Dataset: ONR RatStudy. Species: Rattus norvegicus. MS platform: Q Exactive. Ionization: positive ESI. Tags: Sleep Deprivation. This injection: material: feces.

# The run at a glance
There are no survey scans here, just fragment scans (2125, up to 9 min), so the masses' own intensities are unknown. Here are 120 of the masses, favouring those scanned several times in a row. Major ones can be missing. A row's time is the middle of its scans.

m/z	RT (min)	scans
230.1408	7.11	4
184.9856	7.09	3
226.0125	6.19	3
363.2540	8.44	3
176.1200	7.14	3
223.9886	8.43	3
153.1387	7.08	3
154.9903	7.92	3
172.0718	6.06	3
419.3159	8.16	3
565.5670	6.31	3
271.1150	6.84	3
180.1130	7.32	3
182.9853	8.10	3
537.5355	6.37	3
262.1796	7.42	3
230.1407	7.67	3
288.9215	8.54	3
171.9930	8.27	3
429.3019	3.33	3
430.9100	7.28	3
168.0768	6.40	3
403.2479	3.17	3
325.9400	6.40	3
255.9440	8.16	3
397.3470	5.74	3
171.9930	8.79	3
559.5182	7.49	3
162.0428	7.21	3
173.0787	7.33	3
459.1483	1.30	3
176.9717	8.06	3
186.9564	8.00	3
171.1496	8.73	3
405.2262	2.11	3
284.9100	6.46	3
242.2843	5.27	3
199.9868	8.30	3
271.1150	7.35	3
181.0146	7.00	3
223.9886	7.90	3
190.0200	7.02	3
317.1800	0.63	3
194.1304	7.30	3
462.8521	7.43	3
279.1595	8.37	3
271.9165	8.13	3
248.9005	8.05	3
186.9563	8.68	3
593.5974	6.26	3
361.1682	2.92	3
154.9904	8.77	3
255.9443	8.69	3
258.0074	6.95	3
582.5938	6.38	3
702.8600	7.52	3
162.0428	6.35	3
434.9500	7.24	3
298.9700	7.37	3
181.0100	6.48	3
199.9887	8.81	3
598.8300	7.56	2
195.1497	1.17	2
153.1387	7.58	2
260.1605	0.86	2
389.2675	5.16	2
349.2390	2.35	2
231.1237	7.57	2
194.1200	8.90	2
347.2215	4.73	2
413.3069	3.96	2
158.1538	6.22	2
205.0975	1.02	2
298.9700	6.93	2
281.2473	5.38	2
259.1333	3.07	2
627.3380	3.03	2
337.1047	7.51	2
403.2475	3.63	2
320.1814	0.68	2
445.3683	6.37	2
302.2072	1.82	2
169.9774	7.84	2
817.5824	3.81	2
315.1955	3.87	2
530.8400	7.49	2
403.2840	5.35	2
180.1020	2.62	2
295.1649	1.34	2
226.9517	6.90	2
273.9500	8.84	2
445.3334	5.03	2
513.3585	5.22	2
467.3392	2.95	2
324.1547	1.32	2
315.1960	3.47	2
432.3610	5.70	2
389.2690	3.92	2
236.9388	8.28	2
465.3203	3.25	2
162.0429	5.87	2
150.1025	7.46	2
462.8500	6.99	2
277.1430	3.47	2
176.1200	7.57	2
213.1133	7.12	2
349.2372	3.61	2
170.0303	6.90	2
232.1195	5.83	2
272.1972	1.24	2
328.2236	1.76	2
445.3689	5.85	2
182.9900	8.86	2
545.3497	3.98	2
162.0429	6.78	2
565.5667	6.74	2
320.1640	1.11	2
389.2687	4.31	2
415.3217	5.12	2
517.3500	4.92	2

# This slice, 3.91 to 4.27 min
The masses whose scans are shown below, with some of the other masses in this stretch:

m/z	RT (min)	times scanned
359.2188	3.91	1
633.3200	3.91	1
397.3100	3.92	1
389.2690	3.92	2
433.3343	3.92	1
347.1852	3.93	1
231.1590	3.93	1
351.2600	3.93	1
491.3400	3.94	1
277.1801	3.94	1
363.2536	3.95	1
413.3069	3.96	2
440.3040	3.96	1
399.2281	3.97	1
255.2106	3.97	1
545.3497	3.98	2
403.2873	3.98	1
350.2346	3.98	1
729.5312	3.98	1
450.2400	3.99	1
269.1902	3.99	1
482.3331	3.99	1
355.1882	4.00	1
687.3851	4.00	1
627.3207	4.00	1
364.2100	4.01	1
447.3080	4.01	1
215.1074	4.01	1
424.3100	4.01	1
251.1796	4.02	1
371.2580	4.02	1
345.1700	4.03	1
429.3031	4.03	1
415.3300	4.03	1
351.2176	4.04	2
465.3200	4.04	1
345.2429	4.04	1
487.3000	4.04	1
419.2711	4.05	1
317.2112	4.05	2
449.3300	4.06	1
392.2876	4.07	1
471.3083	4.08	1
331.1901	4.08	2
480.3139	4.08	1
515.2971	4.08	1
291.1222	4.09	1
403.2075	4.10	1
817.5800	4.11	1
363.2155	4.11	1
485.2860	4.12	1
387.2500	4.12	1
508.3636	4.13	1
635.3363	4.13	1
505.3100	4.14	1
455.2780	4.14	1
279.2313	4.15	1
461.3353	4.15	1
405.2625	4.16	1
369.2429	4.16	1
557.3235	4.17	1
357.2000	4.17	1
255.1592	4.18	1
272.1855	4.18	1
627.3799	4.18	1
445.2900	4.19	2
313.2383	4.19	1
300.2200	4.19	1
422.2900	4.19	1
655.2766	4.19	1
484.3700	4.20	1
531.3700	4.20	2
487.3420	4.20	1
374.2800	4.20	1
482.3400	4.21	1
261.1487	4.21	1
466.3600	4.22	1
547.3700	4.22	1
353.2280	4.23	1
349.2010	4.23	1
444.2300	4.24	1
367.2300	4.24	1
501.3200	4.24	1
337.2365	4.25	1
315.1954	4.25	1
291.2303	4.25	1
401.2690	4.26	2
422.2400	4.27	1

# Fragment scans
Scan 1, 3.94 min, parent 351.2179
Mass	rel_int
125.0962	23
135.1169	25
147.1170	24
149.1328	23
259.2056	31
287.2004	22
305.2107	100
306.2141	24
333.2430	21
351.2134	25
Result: Likely formula C20H30O5 ([M+H]+, ion C20H31O5+). A better scan would help confirm this.
Chance of each structure for C20H30O5 [M+H]+: CC1C(=O)C23CC(O)C4C(C)(C(=O)O)CCCC4(C)C2(O)CCC1C3, p=0.15; CC(C)C1(OO)C=C2C(=O)CC3C(C)(C(=O)O)CCCC3(C)C2CC1, p=0.04; something else, p=0.81
Fragment ions: m/z 125.0962 C8H13O+; m/z 135.1169 C10H15+; m/z 147.1170 C11H15+; m/z 149.1328 C11H17+; m/z 259.2056 C18H27O+ loss of C2H4O4; m/z 287.2004 C19H27O2+ loss of CH2O2 + H2O; m/z 305.2107 C19H29O3+ loss of CH2O2; m/z 351.2134 C20H31O5+ (precursor)

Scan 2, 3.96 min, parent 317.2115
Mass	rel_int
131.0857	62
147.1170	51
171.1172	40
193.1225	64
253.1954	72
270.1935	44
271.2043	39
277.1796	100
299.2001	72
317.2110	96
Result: Composition C20H29O3+; not identified further.
Fragment ions: m/z 131.0857 C10H11+; m/z 147.1170 C11H15+; m/z 171.1172 C13H15+; m/z 193.1225 C12H17O2+; m/z 253.1954 C19H25+ loss of CH2O2 + H2O; m/z 271.2043 C19H27O+ loss of CH2O2; m/z 277.1796 C17H25O3+ loss of C3H4; m/z 299.2001 C20H27O2+ loss of H2O; m/z 317.2110 C20H29O3+ (precursor)

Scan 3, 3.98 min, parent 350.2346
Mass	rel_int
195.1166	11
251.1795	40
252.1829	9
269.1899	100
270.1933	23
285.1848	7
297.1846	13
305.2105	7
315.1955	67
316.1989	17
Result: Tentatively CC(C)(O)c1ccc2c(c1)C(O)CC1C(C)(C(=O)O)CCCC21C or a related isomer (C20H28O4, [M+NH4]+).
Chance of each structure for C20H28O4 [M+NH4]+: CC(C)(O)c1ccc2c(c1)C(O)CC1C(C)(C(=O)O)CCCC21C, p=0.28; CC(CO)c1ccc2c(c1)C(O)CC1C(C)(C(=O)O)CCCC21C, p=0.12; 1beta,7beta-Dihydroxydehydroabietic acid, CC(C)c1ccc2c(c1)C(O)CC1C(C)(C(=O)O)CCC(O)C21C, p=0.05; CC(C)(O)c1ccc2c(c1)CCC1C(C)(C(=O)O)CCC(O)C21C, p=0.03; CC(O)(CO)c1ccc2c(c1)CCC1C(C)(C(=O)O)CCCC21C, p=0.03; something else, p=0.49
Fragment ions: m/z 251.1795 C19H23+; m/z 269.1899 C19H25O+; m/z 285.1848 C19H25O2+; m/z 297.1846 C20H25O2+ loss of 2 H2O + NH3; m/z 305.2105 C19H29O3+ loss of CH3NO; m/z 315.1955 C20H27O3+ loss of H2O + NH3

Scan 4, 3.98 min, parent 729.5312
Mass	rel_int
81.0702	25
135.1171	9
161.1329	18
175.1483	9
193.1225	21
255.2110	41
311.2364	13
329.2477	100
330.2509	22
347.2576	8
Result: Ion formula probably C44H73O8+. Likely class: Steroids and steroid derivatives.
Chance of each structure for C22H36O4 [2M+H]+: Bis-nor-chenodeoxycholic-acid, CC(C(=O)O)C1CCC2C3C(O)CC4CC(O)CCC4(C)C3CCC12C, p=0.05; Dinorhyodeoxycholic acid, CC(C(=O)O)C1CCC2C3CC(O)C4CC(O)CCC4(C)C3CCC12C, p=0.05; something else, p=0.90
Fragment ions: m/z 81.0702 C6H9+; m/z 135.1171 C10H15+; m/z 161.1329 C12H17+; m/z 175.1483 C13H19+; m/z 193.1225 C12H17O2+; m/z 255.2110 C19H27+; m/z 311.2364 C22H31O+; m/z 329.2477 C22H33O2+; m/z 347.2576 C22H35O3+

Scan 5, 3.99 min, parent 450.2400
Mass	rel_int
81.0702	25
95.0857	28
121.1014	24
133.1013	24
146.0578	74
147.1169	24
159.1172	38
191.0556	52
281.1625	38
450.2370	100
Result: By mass alone: 159.1172 C12H15+, 147.1169 C11H15+, 133.1013 C10H13+, 121.1014 C9H13+, 95.0857 C7H11+, 81.0702 C6H9+. Formula: undetermined. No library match.

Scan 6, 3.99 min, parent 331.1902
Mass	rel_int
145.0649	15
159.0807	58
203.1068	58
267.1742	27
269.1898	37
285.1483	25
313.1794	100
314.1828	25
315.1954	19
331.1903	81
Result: Composition C20H27O4+; not identified further. Likely class: Prenol lipids.
Fragment ions: m/z 145.0649 C10H9O+; m/z 159.0807 C11H11O+; m/z 203.1068 C13H15O2+; m/z 267.1742 C19H23O+ loss of CH2O2 + H2O; m/z 269.1898 C19H25O+ loss of CH2O3; m/z 285.1483 C18H21O3+ loss of C2H6O; m/z 313.1794 C20H25O3+ loss of H2O; m/z 331.1903 C20H27O4+ (precursor)

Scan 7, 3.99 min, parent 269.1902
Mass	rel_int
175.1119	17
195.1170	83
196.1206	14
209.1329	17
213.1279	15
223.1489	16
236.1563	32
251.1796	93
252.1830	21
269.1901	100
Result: Composition C19H25O+; not identified further.
Fragment ions: m/z 175.1119 C12H15O+ loss of C7H10; m/z 195.1170 C15H15+ loss of C4H10O; m/z 209.1329 C16H17+ loss of C3H8O; m/z 213.1279 C15H17O+ loss of C4H8; m/z 223.1489 C17H19+ loss of C2H6O; m/z 236.1563 C18H20+•; m/z 251.1796 C19H23+ loss of H2O; m/z 269.1901 C19H25O+ (precursor)

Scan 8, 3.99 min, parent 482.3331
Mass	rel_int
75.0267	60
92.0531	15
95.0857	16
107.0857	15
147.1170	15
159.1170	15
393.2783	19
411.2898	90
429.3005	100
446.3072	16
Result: Likely formula C27H47NO4S ([M+H]+, ion C27H48NO4S+). Likely class: Steroids and steroid derivatives. A better scan would help confirm this.
Chance of each structure for C27H47NO4S [M+H]+: CSCCNC(=O)CCC(C)C1CCC2C3C(O)CC4CC(O)CCC4(C)C3CC(O)C12C, p=0.40; CSCCNC(=O)CCC(C)C1CCC2C3C(O)C(O)C4CC(O)CCC4(C)C3CCC12C, p=0.12; something else, p=0.48
Fragment ions: m/z 75.0267 C3H7S+; m/z 92.0531 C3H10NS+; m/z 95.0857 C7H11+; m/z 107.0857 C8H11+; m/z 147.1170 C11H15+; m/z 159.1170 C12H15+; m/z 446.3072 C27H44NO2S+ loss of 2 H2O

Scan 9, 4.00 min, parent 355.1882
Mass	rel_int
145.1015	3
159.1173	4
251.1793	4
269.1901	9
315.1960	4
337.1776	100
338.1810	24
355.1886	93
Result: Comes out with scan 3, and together they fit one molecule, C20H28O4, as [M+NH4]+ there and [M+Na]+ here. That would make the ion C20H28NaO4+.
Fragment ions: m/z 251.1793 C19H23+; m/z 269.1901 C19H25O+ loss of CH3NaO3; m/z 315.1960 C20H27O3+ loss of HNaO; m/z 337.1776 C20H26NaO3+ loss of H2O; m/z 355.1886 C20H28NaO4+ (precursor)

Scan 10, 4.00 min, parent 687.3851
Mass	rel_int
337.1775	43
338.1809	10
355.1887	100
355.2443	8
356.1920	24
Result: Composition C40H56NaO8+; not identified further.
Fragment ions: m/z 337.1775 C20H26NaO3+

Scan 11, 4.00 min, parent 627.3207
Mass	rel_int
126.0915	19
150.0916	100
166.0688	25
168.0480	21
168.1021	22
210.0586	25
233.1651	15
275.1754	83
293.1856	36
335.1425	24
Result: Ion formula probably C33H47N4O6S+.
Fragment ions: m/z 126.0915 C7H12NO+; m/z 150.0916 C9H12NO+; m/z 166.0688 C9H12NS+; m/z 168.0480 C8H10NOS+; m/z 168.1021 C9H14NO2+; m/z 210.0586 C10H12NO2S+; m/z 233.1651 C14H21N2O+; m/z 275.1754 C16H23N2O2+; m/z 293.1856 C16H25N2O3+

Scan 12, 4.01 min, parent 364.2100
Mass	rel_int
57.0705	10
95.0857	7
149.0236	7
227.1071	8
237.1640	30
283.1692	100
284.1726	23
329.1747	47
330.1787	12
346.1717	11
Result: Likely formula C20H26O5 ([M+NH4]+, ion C20H30NO5+). Likely class: Prenol lipids.
Chance of each structure for C20H26O5 [M+NH4]+: CC(C(=O)O)c1ccc2c(c1)C(O)CC1C(C)(C(=O)O)CCCC21C (in silico), p=0.08; CC(CO)c1ccc2c(c1)C(=O)CC1C(C)(C(=O)O)CCC(O)C21C, p=0.05; something else, p=0.87
Fragment ions: m/z 57.0705 C4H9+; m/z 95.0857 C7H11+; m/z 149.0236 C8H5O3+; m/z 237.1640 C18H21+; m/z 283.1692 C19H23O2+; m/z 329.1747 C20H25O4+ loss of H2O + NH3

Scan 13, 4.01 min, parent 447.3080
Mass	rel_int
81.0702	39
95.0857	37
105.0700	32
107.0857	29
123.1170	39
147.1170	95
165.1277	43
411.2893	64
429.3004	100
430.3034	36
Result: Composition C27H43O5+; not identified further.
Fragment ions: m/z 81.0702 C6H9+; m/z 95.0857 C7H11+; m/z 105.0700 C8H9+; m/z 107.0857 C8H11+; m/z 123.1170 C9H15+; m/z 147.1170 C11H15+; m/z 165.1277 C11H17O+; m/z 411.2893 C27H39O3+ loss of 2 H2O; m/z 429.3004 C27H41O4+ loss of H2O

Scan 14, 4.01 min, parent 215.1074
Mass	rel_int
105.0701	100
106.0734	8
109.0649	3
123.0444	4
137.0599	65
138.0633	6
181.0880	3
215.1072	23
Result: Tentatively Dihydropinosylvin, Oc1cc(O)cc(CCc2ccccc2)c1 or a related isomer (C14H14O2, [M+H]+). Likely class: Stilbenes.
Fragment ions: m/z 105.0701 C8H9+; m/z 123.0444 C7H7O2+ loss of C7H8; m/z 137.0599 C8H9O2+ loss of C6H6; m/z 215.1072 C14H15O2+ (precursor)

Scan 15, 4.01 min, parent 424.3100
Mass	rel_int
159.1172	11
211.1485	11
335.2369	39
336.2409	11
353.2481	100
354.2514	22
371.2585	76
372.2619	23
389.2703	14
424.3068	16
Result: By mass alone: 159.1172 C12H15+. Formula: undetermined. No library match.

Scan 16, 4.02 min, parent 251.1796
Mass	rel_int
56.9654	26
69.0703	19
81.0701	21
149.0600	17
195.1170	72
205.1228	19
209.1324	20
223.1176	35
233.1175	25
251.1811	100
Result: Composition C19H23+; not identified further. A better scan would help confirm this.
Fragment ions: m/z 69.0703 C5H9+; m/z 81.0701 C6H9+; m/z 195.1170 C15H15+ loss of C4H8; m/z 209.1324 C16H17+ loss of C3H6; m/z 251.1811 C19H23+ (precursor)

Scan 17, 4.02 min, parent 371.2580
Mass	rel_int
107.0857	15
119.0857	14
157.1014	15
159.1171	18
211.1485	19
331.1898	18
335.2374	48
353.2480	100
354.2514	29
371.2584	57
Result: Composition C24H35O3+; not identified further. Likely class: Steroids and steroid derivatives.
Fragment ions: m/z 107.0857 C8H11+; m/z 119.0857 C9H11+; m/z 157.1014 C12H13+; m/z 159.1171 C12H15+; m/z 211.1485 C16H19+; m/z 335.2374 C24H31O+ loss of 2 H2O; m/z 353.2480 C24H33O2+ loss of H2O; m/z 371.2584 C24H35O3+ (precursor)

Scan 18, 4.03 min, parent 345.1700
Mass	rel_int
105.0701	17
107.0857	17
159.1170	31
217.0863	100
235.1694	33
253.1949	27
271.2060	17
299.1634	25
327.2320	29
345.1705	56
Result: Likely formula C20H24O5 ([M+H]+, ion C20H25O5+).
Fragment ions: m/z 105.0701 C8H9+; m/z 107.0857 C8H11+; m/z 159.1170 C12H15+; m/z 217.0863 C13H13O3+; m/z 299.1634 C19H23O3+ loss of CH2O2; m/z 345.1705 C20H25O5+ (precursor)

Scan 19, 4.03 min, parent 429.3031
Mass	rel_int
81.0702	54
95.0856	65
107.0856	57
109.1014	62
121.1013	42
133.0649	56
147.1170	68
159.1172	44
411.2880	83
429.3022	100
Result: Composition C27H41O4+; not identified further. A better scan would help confirm this.
Fragment ions: m/z 81.0702 C6H9+; m/z 95.0856 C7H11+; m/z 107.0856 C8H11+; m/z 109.1014 C8H13+; m/z 121.1013 C9H13+; m/z 133.0649 C9H9O+; m/z 147.1170 C11H15+; m/z 159.1172 C12H15+; m/z 411.2880 C27H39O3+ loss of H2O; m/z 429.3022 C27H41O4+ (precursor)

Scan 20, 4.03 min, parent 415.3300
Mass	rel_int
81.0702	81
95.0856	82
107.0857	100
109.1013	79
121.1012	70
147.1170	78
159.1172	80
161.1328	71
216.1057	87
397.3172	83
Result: By mass alone: 161.1328 C12H17+, 159.1172 C12H15+, 147.1170 C11H15+, 121.1012 C9H13+, 109.1013 C8H13+, 107.0857 C8H11+, 95.0856 C7H11+, 81.0702 C6H9+. Formula: undetermined. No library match.

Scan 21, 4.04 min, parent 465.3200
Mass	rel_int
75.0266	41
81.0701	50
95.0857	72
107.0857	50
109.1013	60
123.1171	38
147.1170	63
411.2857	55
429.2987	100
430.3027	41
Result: Ion formula probably C27H45O6+.
Fragment ions: m/z 81.0701 C6H9+; m/z 95.0857 C7H11+; m/z 107.0857 C8H11+; m/z 109.1013 C8H13+; m/z 123.1171 C9H15+; m/z 147.1170 C11H15+; m/z 429.2987 C27H41O4+ loss of 2 H2O

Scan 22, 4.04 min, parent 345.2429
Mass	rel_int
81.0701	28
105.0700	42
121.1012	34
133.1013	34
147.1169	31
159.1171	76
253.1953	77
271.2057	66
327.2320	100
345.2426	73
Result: Composition C22H33O3+; not identified further.
Fragment ions: m/z 81.0701 C6H9+; m/z 105.0700 C8H9+; m/z 121.1012 C9H13+; m/z 133.1013 C10H13+; m/z 147.1169 C11H15+; m/z 159.1171 C12H15+; m/z 253.1953 C19H25+ loss of C3H8O3; m/z 271.2057 C19H27O+ loss of C3H6O2; m/z 327.2320 C22H31O2+ loss of H2O; m/z 345.2426 C22H33O3+ (precursor)

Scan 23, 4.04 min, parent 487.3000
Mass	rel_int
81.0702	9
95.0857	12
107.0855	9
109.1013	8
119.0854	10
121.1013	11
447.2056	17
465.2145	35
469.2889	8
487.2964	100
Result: Mass differences fit H2O to 469.2889. By mass alone: 121.1013 C9H13+, 119.0854 C9H11+, 109.1013 C8H13+, 107.0855 C8H11+, 95.0857 C7H11+, 81.0702 C6H9+. Formula: undetermined. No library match.

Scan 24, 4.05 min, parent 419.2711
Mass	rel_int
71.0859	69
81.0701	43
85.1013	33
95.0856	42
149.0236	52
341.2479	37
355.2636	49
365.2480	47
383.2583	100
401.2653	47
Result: By mass alone: 95.0856 C7H11+, 85.1013 C6H13+, 81.0701 C6H9+, 71.0859 C5H11+. Ranked ion formulas (unconfirmed): C25H40O3P+ 0.17. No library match.

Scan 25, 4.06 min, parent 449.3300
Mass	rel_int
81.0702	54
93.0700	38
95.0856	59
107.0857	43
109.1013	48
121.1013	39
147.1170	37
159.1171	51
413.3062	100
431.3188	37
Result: Composition C27H45O5+; not identified further. Likely class: Steroids and steroid derivatives.
Fragment ions: m/z 81.0702 C6H9+; m/z 93.0700 C7H9+; m/z 95.0856 C7H11+; m/z 107.0857 C8H11+; m/z 109.1013 C8H13+; m/z 121.1013 C9H13+; m/z 147.1170 C11H15+; m/z 159.1171 C12H15+; m/z 413.3062 C27H41O3+ loss of 2 H2O

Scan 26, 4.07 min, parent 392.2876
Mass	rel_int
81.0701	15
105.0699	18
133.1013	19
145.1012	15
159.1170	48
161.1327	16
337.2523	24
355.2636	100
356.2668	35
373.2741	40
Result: Likely formula C24H38O4 ([M+H]+, ion C24H39O4+). Likely class: Steroids and steroid derivatives. The selected precursor is its M+1 isotope peak.

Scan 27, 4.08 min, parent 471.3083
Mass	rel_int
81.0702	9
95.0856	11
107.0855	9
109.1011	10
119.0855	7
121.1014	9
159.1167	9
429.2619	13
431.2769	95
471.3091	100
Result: Ion formula probably C27H44NaO5+.
Chance of each structure for C27H44O5 [M+Na]+: C=CCC1C(O)C2C(CC(O)C3(C)C(C(C)CCC(=O)O)CCC23)C2(C)CCC(O)CC12, p=0.10; C=CCOC(=O)CCC(C)C1CCC2C3C(O)CC4CC(O)CCC4(C)C3CC(O)C12C, p=0.03; something else, p=0.87
Fragment ions: m/z 81.0702 C6H9+; m/z 95.0856 C7H11+; m/z 107.0855 C8H11+; m/z 109.1011 C8H13+; m/z 119.0855 C9H11+; m/z 121.1014 C9H13+; m/z 159.1167 C12H15+; m/z 429.2619 C24H38NaO5+ loss of C3H6; m/z 471.3091 C27H44NaO5+ (precursor)

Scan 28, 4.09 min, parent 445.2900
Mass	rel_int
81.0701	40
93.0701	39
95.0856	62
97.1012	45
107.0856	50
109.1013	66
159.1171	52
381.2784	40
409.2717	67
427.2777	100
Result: By mass alone: 159.1171 C12H15+, 109.1013 C8H13+, 107.0856 C8H11+, 97.1012 C7H13+, 95.0856 C7H11+, 93.0701 C7H9+, 81.0701 C6H9+. Formula: undetermined. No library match.

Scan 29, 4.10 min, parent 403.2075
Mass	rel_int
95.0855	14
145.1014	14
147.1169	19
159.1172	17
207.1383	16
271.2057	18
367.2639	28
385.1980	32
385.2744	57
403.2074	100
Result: Ion formula probably C21H32NaO6+. Another ion of the same compound would help confirm this.
Fragment ions: m/z 95.0855 C7H11+; m/z 145.1014 C11H13+; m/z 147.1169 C11H15+; m/z 159.1172 C12H15+; m/z 207.1383 C13H19O2+; m/z 271.2057 C19H27O+; m/z 385.1980 C21H30NaO5+ loss of H2O; m/z 403.2074 C21H32NaO6+ (precursor)

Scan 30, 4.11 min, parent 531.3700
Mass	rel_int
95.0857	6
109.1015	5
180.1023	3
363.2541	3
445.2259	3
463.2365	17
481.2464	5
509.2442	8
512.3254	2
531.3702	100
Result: Ion formula probably C32H51O6+. A better scan would help confirm this.

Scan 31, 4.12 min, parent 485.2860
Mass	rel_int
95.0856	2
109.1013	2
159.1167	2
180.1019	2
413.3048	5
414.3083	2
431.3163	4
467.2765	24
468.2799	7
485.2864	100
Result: Likely formula C27H42O6 ([M+Na]+, ion C27H42NaO6+). A better scan would help confirm this.
Fragment ions: m/z 95.0856 C7H11+; m/z 109.1013 C8H13+; m/z 159.1167 C12H15+; m/z 467.2765 C27H40NaO5+ loss of H2O; m/z 485.2864 C27H42NaO6+ (precursor)

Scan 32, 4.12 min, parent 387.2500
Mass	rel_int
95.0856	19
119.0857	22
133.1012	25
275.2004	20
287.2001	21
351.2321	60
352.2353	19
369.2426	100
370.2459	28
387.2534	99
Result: Likely formula C24H34O4 ([M+H]+, ion C24H35O4+). Likely class: Steroids and steroid derivatives.
Fragment ions: m/z 95.0856 C7H11+; m/z 119.0857 C9H11+; m/z 133.1012 C10H13+; m/z 275.2004 C18H27O2+; m/z 287.2001 C19H27O2+; m/z 351.2321 C24H31O2+ loss of 2 H2O; m/z 369.2426 C24H33O3+ loss of H2O; m/z 387.2534 C24H35O4+ (precursor)

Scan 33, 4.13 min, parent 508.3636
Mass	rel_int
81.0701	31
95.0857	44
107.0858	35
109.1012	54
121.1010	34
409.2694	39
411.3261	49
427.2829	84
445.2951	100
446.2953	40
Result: Ion formula probably C29H50NO6+.
Fragment ions: m/z 81.0701 C6H9+; m/z 95.0857 C7H11+; m/z 107.0858 C8H11+; m/z 109.1012 C8H13+; m/z 121.1010 C9H13+; m/z 411.3261 C28H43O2+; m/z 427.2829 C27H39O4+; m/z 445.2951 C27H41O5+

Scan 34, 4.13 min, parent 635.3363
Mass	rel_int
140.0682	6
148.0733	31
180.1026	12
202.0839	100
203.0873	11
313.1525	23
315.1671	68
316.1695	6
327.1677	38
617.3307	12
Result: Ion formula probably C33H48N4NaO7+.
Fragment ions: m/z 140.0682 C5H11NNaO2+; m/z 148.0733 C7H11NNaO+; m/z 180.1026 C10H14NO2+; m/z 202.0839 C10H13NNaO2+; m/z 617.3307 C33H46N4NaO6+ loss of H2O

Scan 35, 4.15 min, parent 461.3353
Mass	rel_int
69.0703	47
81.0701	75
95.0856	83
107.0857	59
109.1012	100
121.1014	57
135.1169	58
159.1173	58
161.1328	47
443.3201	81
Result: By mass alone: 161.1328 C12H17+, 159.1173 C12H15+, 135.1169 C10H15+, 121.1014 C9H13+, 109.1012 C8H13+, 107.0857 C8H11+, 95.0856 C7H11+, 81.0701 C6H9+, 69.0703 C5H9+. Formula: undetermined. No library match.

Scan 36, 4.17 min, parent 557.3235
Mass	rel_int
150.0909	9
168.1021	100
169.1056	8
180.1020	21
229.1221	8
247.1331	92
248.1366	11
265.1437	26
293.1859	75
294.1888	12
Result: Ranked ion formulas (unconfirmed): C31H45N2O7+ 0.09. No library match.

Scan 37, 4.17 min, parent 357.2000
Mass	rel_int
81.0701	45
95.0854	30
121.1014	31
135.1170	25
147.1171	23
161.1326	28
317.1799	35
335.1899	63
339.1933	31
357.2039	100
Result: By mass alone: 161.1326 C12H17+, 147.1171 C11H15+, 135.1170 C10H15+, 121.1014 C9H13+, 95.0854 C7H11+, 81.0701 C6H9+. Formula: undetermined. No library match.

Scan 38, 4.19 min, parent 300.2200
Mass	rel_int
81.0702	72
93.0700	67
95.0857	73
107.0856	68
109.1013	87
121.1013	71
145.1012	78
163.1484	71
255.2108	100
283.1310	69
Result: By mass alone: 163.1484 C12H19+, 121.1013 C9H13+, 109.1013 C8H13+, 107.0856 C8H11+, 95.0857 C7H11+, 93.0700 C7H9+, 81.0702 C6H9+. Formula: undetermined. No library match.

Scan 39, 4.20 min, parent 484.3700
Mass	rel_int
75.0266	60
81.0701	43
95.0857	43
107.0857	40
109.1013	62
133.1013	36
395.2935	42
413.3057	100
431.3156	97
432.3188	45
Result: By mass alone: 133.1013 C10H13+, 109.1013 C8H13+, 107.0857 C8H11+, 95.0857 C7H11+, 81.0701 C6H9+. Formula: undetermined. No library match.

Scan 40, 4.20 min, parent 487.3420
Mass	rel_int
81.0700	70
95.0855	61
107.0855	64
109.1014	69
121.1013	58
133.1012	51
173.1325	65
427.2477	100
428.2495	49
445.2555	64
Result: Composition C30H47O5+; not identified further. A better scan would help confirm this.
Fragment ions: m/z 81.0700 C6H9+; m/z 95.0855 C7H11+; m/z 107.0855 C8H11+; m/z 109.1014 C8H13+; m/z 121.1013 C9H13+; m/z 133.1012 C10H13+; m/z 173.1325 C13H17+

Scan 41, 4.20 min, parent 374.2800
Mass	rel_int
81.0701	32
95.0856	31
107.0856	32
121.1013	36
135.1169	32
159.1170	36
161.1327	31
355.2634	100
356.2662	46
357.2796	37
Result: By mass alone: 161.1327 C12H17+, 159.1170 C12H15+, 135.1169 C10H15+, 121.1013 C9H13+, 107.0856 C8H11+, 95.0856 C7H11+, 81.0701 C6H9+. Formula: undetermined. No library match.

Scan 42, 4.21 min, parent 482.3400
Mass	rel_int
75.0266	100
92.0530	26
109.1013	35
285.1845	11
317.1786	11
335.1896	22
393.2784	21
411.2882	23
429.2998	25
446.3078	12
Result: By mass alone: 109.1013 C8H13+. Formula: undetermined. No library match.

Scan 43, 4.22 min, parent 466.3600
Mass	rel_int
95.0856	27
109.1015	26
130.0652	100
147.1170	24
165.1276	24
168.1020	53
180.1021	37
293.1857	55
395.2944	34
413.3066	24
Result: By mass alone: 147.1170 C11H15+, 130.0652 C9H8N+, 109.1015 C8H13+, 95.0856 C7H11+. Formula: undetermined. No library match.

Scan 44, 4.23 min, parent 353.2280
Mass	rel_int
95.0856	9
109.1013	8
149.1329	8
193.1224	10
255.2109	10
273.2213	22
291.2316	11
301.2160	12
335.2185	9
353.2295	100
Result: Mass differences fit H2O to 335.2185. By mass alone: 149.1329 C11H17+, 109.1013 C8H13+, 95.0856 C7H11+. Formula: undetermined. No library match.

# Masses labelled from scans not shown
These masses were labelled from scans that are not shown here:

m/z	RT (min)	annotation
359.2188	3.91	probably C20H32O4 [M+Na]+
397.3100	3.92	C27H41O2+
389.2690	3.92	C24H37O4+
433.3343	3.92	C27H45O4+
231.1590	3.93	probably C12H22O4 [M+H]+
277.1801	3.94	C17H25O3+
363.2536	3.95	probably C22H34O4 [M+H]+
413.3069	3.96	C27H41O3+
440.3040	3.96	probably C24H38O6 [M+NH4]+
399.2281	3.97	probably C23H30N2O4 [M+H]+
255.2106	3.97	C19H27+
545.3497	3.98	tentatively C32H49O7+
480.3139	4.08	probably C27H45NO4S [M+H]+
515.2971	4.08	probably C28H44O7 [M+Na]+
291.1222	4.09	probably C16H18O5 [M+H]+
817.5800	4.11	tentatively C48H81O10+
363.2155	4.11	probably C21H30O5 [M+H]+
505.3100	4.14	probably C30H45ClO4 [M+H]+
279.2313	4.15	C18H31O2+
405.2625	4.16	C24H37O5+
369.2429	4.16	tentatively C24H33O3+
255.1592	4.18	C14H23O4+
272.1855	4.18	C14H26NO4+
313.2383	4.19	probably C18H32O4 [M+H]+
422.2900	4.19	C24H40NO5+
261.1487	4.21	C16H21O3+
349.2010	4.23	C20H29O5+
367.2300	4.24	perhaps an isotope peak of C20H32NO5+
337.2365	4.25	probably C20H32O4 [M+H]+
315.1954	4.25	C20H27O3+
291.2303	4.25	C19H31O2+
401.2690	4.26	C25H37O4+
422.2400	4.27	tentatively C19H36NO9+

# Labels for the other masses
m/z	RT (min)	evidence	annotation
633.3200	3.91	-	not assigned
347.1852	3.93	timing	probably [M+H]+ of the molecule that gives 364.2100 (C20H26O5)
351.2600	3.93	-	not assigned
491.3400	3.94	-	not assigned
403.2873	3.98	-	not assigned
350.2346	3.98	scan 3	tentatively CC(C)(O)c1ccc2c(c1)C(O)CC1C(C)(C(=O)O)CCCC21C or an isomer, C20H28O4 [M+NH4]+
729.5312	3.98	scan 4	tentatively C44H73O8+
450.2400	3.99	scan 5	not assigned
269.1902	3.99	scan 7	C19H25O+
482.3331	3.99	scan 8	probably C27H47NO4S [M+H]+
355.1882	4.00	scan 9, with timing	probably [M+Na]+ of the molecule that gives 350.2346 (C20H28O4)
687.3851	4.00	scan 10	C40H56NaO8+
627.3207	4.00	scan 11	tentatively C33H47N4O6S+
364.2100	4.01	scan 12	probably C20H26O5 [M+NH4]+
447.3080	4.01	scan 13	C27H43O5+
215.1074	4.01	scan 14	tentatively Dihydropinosylvin or an isomer, C14H14O2 [M+H]+
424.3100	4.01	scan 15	not assigned
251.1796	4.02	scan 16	probably C19H23+
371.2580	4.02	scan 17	C24H35O3+
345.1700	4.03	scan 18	probably C20H24O5 [M+H]+
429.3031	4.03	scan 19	probably C27H41O4+
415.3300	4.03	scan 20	not assigned
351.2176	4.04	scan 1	probably C20H30O5 [M+H]+
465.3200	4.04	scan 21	tentatively C27H45O6+
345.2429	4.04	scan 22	C22H33O3+
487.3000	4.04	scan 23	not assigned
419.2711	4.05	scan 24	not assigned
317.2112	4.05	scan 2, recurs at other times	C20H29O3+ (perhaps background, or a peak's tail)
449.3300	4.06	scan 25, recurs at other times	C27H45O5+ (perhaps background, or a peak's tail)
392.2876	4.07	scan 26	perhaps an isotope peak of C24H39O4+
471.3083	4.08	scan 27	tentatively C27H44NaO5+
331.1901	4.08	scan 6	C20H27O4+
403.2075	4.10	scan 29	tentatively C21H32NaO6+
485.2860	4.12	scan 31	probably C27H42O6 [M+Na]+
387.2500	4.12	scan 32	probably C24H34O4 [M+H]+
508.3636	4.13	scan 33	tentatively C29H50NO6+
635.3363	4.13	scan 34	tentatively C33H48N4NaO7+
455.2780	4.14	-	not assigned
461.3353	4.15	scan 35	not assigned
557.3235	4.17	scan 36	not assigned
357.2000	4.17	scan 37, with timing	probably [M+2Na-H]+ of the molecule that gives 313.2383 (C18H32O4)
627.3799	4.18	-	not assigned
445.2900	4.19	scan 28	not assigned
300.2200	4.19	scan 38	not assigned
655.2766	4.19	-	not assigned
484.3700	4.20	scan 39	not assigned
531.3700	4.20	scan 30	tentatively C32H51O6+
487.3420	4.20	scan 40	probably C30H47O5+
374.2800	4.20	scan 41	not assigned
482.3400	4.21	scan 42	not assigned
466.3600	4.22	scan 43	not assigned
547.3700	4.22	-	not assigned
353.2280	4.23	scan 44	not assigned
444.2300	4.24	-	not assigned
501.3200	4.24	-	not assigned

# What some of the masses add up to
- At 3.98 min, 2 masses probably come from one molecule, tentatively CC(C)(O)c1ccc2c(c1)C(O)CC1C(C)(C(=O)O)CCCC21C or an isomer (C20H28O4): 350.2346 [M+NH4]+ and 355.1882 [M+Na]+.
- At 4.01 min, 2 masses probably come from one molecule, C20H26O5: 364.2100 [M+NH4]+ and 347.1852 [M+H]+.
- At 4.19 min, 2 masses probably come from one molecule, C18H32O4: 313.2383 [M+H]+ and 357.2000 [M+2Na-H]+.